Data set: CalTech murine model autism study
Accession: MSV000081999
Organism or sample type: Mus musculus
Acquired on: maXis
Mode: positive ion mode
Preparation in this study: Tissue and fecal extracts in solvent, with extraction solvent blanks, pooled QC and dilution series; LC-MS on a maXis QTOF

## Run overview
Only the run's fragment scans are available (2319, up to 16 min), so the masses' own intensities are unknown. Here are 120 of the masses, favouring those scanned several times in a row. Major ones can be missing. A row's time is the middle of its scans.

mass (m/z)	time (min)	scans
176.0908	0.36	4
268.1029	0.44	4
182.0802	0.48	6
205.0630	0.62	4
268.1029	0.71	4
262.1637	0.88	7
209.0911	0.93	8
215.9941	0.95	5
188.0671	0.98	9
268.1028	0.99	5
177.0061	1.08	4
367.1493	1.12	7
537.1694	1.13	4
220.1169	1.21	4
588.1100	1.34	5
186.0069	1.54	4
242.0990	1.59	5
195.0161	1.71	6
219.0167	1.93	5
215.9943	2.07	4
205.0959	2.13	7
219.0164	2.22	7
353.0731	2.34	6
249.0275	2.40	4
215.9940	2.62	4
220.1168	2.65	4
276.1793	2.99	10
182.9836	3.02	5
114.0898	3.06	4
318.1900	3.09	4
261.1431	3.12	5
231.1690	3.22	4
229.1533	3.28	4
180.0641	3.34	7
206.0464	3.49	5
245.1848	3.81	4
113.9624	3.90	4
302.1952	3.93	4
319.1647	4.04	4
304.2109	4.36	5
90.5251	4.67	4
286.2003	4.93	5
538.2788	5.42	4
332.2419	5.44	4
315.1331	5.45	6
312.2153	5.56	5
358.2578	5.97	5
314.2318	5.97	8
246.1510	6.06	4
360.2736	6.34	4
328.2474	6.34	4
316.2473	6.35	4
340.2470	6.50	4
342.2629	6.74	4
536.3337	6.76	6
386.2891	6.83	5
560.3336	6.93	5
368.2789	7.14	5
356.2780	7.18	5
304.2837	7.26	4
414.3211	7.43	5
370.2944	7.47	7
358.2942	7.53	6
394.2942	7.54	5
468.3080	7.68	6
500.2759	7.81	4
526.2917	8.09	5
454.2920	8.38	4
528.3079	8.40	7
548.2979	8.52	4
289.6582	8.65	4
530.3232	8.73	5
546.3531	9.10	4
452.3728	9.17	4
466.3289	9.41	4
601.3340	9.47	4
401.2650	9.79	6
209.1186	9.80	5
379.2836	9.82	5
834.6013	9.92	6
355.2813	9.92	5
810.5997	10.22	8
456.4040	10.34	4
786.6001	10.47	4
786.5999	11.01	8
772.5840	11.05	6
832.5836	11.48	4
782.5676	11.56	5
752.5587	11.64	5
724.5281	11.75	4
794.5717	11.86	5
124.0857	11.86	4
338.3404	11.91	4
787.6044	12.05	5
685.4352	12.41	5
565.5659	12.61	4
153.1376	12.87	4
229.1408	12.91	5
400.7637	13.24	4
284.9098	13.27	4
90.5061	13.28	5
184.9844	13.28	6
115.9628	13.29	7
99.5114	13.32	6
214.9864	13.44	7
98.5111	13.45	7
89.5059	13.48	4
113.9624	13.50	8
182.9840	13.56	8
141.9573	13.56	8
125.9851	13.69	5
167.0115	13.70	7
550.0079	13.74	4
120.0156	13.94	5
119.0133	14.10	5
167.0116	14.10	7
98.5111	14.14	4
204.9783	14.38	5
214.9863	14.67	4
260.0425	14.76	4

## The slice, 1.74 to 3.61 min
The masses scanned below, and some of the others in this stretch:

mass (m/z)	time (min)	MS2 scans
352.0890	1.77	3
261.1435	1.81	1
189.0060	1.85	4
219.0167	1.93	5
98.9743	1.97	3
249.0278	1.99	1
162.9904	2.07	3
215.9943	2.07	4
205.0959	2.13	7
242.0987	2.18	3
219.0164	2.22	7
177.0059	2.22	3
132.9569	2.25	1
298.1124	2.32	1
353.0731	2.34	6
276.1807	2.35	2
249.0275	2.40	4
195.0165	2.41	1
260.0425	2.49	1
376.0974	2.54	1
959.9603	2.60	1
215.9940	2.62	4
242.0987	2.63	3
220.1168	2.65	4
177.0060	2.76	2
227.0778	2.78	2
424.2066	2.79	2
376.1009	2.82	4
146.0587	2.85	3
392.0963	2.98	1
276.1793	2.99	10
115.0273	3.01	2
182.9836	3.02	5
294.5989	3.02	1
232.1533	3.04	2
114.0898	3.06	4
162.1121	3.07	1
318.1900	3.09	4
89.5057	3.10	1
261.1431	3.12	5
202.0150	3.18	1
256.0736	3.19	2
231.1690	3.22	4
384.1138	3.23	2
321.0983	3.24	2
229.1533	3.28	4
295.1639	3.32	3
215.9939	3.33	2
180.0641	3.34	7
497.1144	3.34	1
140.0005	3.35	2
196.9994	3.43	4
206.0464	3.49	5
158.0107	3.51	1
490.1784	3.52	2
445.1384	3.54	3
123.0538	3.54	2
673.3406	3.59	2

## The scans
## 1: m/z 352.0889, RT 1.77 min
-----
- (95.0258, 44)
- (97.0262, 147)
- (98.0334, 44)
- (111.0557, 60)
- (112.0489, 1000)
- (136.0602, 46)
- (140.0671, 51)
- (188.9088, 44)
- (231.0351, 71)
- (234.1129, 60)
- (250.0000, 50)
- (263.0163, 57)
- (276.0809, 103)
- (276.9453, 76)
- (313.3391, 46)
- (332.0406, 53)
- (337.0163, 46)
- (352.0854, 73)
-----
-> Small ions: 112.0489 C4H6N3O+. Candidate ion formulas, none certain: C11H19N3O8P+, score 0.10. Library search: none.

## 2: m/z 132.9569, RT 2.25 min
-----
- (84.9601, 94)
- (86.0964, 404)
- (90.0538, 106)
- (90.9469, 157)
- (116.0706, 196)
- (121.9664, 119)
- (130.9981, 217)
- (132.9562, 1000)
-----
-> Mass differences fit C2H2O to 90.9469. No confident formula. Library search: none.

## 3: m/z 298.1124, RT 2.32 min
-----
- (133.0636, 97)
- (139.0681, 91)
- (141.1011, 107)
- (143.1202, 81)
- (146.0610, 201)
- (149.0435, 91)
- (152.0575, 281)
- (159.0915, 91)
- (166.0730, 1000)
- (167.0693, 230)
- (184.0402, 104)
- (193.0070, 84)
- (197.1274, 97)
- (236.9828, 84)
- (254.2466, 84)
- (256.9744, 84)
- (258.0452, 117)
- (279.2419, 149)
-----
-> Tentative composition C11H16N5O5+. A better scan would help confirm this. Estimated probability 0.89.
Peak assignments:
  166.0730 = C8H10N2O2+•
  152.0575 = C7H8N2O2+•
  149.0435 = C5H9O5+
  141.1011 = C7H13N2O+

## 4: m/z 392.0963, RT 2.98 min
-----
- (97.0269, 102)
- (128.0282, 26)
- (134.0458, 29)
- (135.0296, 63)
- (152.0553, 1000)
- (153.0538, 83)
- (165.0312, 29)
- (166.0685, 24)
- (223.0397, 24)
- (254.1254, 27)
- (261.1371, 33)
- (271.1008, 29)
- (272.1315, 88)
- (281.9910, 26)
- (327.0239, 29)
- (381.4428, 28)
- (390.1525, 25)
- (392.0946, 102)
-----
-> Ion C12H19N5O8P+, likely [M+H]+ of C12H18N5O8P; structure open. Estimated probability 0.86. Class: Purine nucleotides. A better scan would help confirm this.
Peak assignments:
  392.0946 = C12H19N5O8P+ (precursor)
  272.1315 = C10H18N5O4+
  153.0538 = C8H9O3+
  152.0553 = C5H6N5O+
  135.0296 = C5H3N4O+
  97.0269 = C5H5O2+

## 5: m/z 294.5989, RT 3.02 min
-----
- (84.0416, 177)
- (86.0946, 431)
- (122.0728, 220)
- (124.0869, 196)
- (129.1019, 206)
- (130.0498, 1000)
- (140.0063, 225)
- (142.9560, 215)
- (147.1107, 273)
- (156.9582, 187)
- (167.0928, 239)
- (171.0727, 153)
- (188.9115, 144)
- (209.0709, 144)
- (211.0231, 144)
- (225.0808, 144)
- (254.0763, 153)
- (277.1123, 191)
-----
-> No confident formula. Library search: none.

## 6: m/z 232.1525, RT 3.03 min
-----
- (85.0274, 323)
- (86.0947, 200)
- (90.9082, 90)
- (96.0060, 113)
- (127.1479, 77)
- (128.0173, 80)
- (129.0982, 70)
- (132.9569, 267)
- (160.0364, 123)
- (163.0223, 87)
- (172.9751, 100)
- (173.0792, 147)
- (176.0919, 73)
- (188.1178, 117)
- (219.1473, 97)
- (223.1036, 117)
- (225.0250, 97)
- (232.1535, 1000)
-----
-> Tentative composition C11H22NO4+. A better scan would help confirm this.

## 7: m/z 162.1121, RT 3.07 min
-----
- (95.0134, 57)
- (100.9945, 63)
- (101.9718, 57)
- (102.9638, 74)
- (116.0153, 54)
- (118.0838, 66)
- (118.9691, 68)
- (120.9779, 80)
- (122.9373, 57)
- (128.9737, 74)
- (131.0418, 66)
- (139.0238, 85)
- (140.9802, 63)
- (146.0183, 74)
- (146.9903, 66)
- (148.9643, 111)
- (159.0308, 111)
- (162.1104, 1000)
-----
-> Tentative composition C7H16NO3+.

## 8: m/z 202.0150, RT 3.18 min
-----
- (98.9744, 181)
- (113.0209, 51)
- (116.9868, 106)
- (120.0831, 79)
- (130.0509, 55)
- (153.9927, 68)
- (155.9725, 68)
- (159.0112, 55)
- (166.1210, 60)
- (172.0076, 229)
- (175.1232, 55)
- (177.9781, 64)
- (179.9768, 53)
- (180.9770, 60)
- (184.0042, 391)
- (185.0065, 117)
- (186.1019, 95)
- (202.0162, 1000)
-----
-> Tentative composition C7H8NO4S+. A better scan would help confirm this.

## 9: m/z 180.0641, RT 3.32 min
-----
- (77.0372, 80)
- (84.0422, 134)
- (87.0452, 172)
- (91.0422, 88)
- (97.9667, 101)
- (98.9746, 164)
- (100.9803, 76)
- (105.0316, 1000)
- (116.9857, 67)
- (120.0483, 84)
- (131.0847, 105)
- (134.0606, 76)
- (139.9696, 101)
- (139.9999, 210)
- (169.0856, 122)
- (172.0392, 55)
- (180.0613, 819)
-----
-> Mass differences fit C2H5NO2 to 105.0316. Small ions: 77.0372 C6H5+. No confident formula. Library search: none.

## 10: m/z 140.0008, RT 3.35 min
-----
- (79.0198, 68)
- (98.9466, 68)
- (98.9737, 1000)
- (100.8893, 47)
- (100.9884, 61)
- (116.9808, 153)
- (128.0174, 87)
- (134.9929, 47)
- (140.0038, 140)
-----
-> Likely inorganic or metal-containing ion. Estimated probability 0.80.

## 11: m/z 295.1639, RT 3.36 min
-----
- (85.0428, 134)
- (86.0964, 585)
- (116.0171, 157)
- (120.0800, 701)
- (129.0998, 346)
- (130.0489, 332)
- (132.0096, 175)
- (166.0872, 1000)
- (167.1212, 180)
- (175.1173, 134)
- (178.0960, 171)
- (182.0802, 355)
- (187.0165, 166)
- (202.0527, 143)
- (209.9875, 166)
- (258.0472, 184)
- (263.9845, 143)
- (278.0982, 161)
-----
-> Tentative composition C15H23N2O4+. A better scan would help confirm this.

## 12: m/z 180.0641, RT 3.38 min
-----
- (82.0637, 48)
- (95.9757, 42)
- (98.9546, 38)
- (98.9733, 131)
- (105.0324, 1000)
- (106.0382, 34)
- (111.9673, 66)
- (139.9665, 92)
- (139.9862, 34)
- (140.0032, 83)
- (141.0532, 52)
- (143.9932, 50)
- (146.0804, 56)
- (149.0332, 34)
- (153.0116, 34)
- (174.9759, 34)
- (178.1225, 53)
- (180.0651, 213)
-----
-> Composition C9H10NO3+; not identified further. A better scan would help confirm this. Estimated probability 0.97.
Peak assignments:
  180.0651 = C9H10NO3+ (precursor)
  141.0532 = C7H9O3+
  105.0324 = C7H5O+
  82.0637 = C5H8N+

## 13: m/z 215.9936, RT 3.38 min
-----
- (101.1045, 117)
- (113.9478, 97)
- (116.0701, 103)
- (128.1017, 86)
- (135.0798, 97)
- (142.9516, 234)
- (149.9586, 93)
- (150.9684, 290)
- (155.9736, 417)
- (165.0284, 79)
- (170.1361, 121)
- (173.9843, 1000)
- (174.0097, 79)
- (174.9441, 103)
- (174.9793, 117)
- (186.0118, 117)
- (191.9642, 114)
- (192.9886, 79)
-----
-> Likely inorganic or metal-containing ion. A better scan would help confirm this. Estimated probability 0.67.

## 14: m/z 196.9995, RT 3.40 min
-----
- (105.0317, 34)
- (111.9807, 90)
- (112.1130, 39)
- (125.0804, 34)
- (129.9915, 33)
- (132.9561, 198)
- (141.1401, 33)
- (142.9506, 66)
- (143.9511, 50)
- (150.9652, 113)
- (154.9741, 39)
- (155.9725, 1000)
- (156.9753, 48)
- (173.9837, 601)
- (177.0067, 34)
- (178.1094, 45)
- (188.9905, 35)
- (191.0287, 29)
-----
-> Likely inorganic or metal-containing ion. Estimated probability 0.80.

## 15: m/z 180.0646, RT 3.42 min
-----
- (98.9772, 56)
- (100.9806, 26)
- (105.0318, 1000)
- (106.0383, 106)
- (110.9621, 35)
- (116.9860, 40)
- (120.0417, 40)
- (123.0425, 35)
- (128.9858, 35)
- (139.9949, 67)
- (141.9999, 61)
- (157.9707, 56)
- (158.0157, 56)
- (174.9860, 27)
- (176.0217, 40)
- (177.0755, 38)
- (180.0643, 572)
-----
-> Composition C9H10NO3+; not identified further. A better scan would help confirm this. Estimated probability 0.97.
Peak assignments:
  180.0643 = C9H10NO3+ (precursor)
  105.0318 = C7H5O+

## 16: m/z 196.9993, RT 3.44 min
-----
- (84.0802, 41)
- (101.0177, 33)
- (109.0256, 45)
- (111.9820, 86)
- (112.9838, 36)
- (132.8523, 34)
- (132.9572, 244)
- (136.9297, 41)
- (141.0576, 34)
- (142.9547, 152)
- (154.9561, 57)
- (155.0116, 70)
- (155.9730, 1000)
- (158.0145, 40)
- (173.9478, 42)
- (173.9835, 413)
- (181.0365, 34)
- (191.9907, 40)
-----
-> Likely inorganic or metal-containing ion. Estimated probability 0.80.

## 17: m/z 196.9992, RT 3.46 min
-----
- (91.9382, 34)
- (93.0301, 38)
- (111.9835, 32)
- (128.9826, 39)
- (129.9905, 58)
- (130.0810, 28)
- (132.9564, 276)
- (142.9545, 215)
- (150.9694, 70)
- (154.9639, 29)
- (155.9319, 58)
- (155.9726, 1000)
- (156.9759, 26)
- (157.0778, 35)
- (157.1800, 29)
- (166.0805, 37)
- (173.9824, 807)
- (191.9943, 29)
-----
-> Likely inorganic or metal-containing ion. Estimated probability 0.80.

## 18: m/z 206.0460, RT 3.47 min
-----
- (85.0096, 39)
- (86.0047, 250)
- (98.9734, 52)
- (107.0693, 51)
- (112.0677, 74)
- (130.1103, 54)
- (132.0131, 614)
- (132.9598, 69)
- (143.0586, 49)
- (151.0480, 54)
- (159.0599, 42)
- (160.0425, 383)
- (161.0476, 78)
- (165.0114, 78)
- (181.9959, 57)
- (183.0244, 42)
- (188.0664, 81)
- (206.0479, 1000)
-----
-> Small ions: 143.0586 C9H7N2+, 107.0693 C4H11O3+. No confident formula. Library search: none.

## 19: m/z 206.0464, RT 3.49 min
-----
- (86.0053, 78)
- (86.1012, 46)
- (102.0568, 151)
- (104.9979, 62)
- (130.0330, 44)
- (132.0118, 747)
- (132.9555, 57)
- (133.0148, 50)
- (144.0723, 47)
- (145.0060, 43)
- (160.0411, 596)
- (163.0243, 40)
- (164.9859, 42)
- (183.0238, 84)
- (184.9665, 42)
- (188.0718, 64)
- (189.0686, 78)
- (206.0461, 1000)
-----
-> Tentative composition C7H12NO4S+. A better scan would help confirm this.

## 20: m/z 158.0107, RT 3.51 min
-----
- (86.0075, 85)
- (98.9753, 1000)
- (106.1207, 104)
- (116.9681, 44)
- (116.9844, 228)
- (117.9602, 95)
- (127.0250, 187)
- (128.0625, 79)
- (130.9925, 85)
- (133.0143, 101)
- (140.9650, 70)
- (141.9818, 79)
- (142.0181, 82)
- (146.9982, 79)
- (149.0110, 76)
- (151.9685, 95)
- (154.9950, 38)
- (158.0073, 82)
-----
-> Composition C2H8NO5S+; not identified further. Another ion of the same compound would help confirm this.

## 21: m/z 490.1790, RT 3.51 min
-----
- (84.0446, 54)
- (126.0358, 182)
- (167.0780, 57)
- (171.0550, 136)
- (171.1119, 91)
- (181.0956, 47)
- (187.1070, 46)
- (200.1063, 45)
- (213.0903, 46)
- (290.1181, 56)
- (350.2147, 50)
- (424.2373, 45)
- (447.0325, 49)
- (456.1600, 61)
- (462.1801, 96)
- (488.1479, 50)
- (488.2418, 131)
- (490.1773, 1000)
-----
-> Mass differences fit CO to 462.1801. Small ions: 84.0446 C4H6NO+. No confident formula. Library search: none.

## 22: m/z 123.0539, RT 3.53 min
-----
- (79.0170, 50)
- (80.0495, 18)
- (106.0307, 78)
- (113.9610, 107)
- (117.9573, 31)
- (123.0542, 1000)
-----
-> Likely inorganic or metal-containing ion. A better scan would help confirm this. Estimated probability 0.75.

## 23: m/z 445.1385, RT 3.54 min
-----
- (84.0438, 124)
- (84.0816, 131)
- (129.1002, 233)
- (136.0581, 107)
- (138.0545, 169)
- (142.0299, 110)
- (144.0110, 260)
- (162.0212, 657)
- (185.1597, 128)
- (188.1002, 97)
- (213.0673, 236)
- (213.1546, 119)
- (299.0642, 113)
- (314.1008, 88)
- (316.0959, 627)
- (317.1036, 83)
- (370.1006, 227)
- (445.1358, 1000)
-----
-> Ion C17H25N4O8S+, likely [M+H]+ of C17H24N4O8S; structure open. A better scan would help confirm this. Estimated probability 0.75.
Structure candidates for C17H24N4O8S [M+H]+, most likely first:
  NC(CCC(=O)NC(CSCCCN1C(=O)C=CC1=O)C(=O)NCC(=O)O)C(=O)O (in silico), p=0.11
  other, p=0.89
Peak assignments:
  445.1358 = C17H25N4O8S+ (precursor)
  162.0212 = C5H8NO3S+
  144.0110 = C5H6NO2S+
  138.0545 = C7H8NO2+
  129.1002 = C6H13N2O+
  84.0438 = C4H6NO+

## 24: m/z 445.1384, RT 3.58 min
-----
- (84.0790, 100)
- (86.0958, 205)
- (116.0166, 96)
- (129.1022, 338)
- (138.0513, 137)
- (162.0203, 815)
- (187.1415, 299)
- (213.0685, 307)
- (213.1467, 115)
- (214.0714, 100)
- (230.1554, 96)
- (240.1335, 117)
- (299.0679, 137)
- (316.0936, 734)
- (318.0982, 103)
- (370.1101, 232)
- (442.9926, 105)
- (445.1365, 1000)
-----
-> Tentative composition C17H25N4O8S+. A better scan would help confirm this. Estimated probability 0.70.
Structure candidates for C17H24N4O8S [M+H]+, most likely first:
  NC(CCC(=O)NC(CSCCCN1C(=O)C=CC1=O)C(=O)NCC(=O)O)C(=O)O (in silico), p=0.10
  other, p=0.90
Peak assignments:
  445.1365 = C17H25N4O8S+ (precursor)
  316.0936 = C12H18N3O5S+
  299.0679 = C12H15N2O5S+
  213.1467 = C12H21O3+
  187.1415 = C9H19N2O2+
  162.0203 = C5H8NO3S+
  129.1022 = C6H13N2O+
  86.0958 = C5H12N+

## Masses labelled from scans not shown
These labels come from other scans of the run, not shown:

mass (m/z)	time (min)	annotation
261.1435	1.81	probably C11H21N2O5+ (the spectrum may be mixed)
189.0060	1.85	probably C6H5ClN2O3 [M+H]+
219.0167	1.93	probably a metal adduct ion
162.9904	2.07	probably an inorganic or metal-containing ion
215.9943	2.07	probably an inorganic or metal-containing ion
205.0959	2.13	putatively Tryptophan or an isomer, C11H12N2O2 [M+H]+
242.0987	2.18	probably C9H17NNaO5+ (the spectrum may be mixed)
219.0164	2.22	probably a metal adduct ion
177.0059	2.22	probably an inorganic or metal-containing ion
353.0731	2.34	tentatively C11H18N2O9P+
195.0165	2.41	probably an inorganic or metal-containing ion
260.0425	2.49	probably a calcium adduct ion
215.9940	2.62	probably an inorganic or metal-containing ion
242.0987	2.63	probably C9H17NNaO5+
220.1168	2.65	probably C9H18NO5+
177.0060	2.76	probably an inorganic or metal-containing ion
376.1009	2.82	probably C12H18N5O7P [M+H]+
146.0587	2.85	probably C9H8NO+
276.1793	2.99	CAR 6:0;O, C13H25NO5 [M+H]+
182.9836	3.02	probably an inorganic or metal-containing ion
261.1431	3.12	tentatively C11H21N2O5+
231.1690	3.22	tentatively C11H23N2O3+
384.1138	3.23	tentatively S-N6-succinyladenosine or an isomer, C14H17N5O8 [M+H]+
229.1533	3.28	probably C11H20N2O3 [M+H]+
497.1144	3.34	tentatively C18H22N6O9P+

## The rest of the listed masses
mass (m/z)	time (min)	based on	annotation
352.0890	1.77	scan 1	unassigned
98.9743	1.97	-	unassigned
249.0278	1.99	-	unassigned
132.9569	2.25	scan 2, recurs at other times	unassigned (perhaps background, or a peak's tail)
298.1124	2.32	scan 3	tentatively C11H16N5O5+
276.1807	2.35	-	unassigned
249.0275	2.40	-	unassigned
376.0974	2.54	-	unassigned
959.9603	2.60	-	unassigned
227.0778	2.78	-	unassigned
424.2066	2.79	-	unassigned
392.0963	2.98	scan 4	probably C12H18N5O8P [M+H]+
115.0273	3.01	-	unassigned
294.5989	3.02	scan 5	unassigned
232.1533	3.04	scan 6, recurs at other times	tentatively C11H22NO4+ (perhaps background, or a peak's tail)
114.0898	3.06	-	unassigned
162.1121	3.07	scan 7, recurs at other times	tentatively C7H16NO3+ (perhaps background, or a peak's tail)
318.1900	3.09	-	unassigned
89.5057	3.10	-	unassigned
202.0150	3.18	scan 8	tentatively C7H8NO4S+
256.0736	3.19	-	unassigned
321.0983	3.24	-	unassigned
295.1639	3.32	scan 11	tentatively C15H23N2O4+
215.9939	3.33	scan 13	probably an inorganic or metal-containing ion
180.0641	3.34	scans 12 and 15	probably C9H10NO3+
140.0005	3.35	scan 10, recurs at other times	probably an inorganic or metal-containing ion (perhaps background, or a peak's tail)
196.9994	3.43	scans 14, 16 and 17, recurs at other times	probably an inorganic or metal-containing ion (perhaps background, or a peak's tail)
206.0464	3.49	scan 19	tentatively C7H12NO4S+
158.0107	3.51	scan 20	probably C2H8NO5S+
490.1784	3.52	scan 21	unassigned
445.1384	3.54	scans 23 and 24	probably C17H24N4O8S [M+H]+
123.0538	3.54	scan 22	probably an inorganic or metal-containing ion
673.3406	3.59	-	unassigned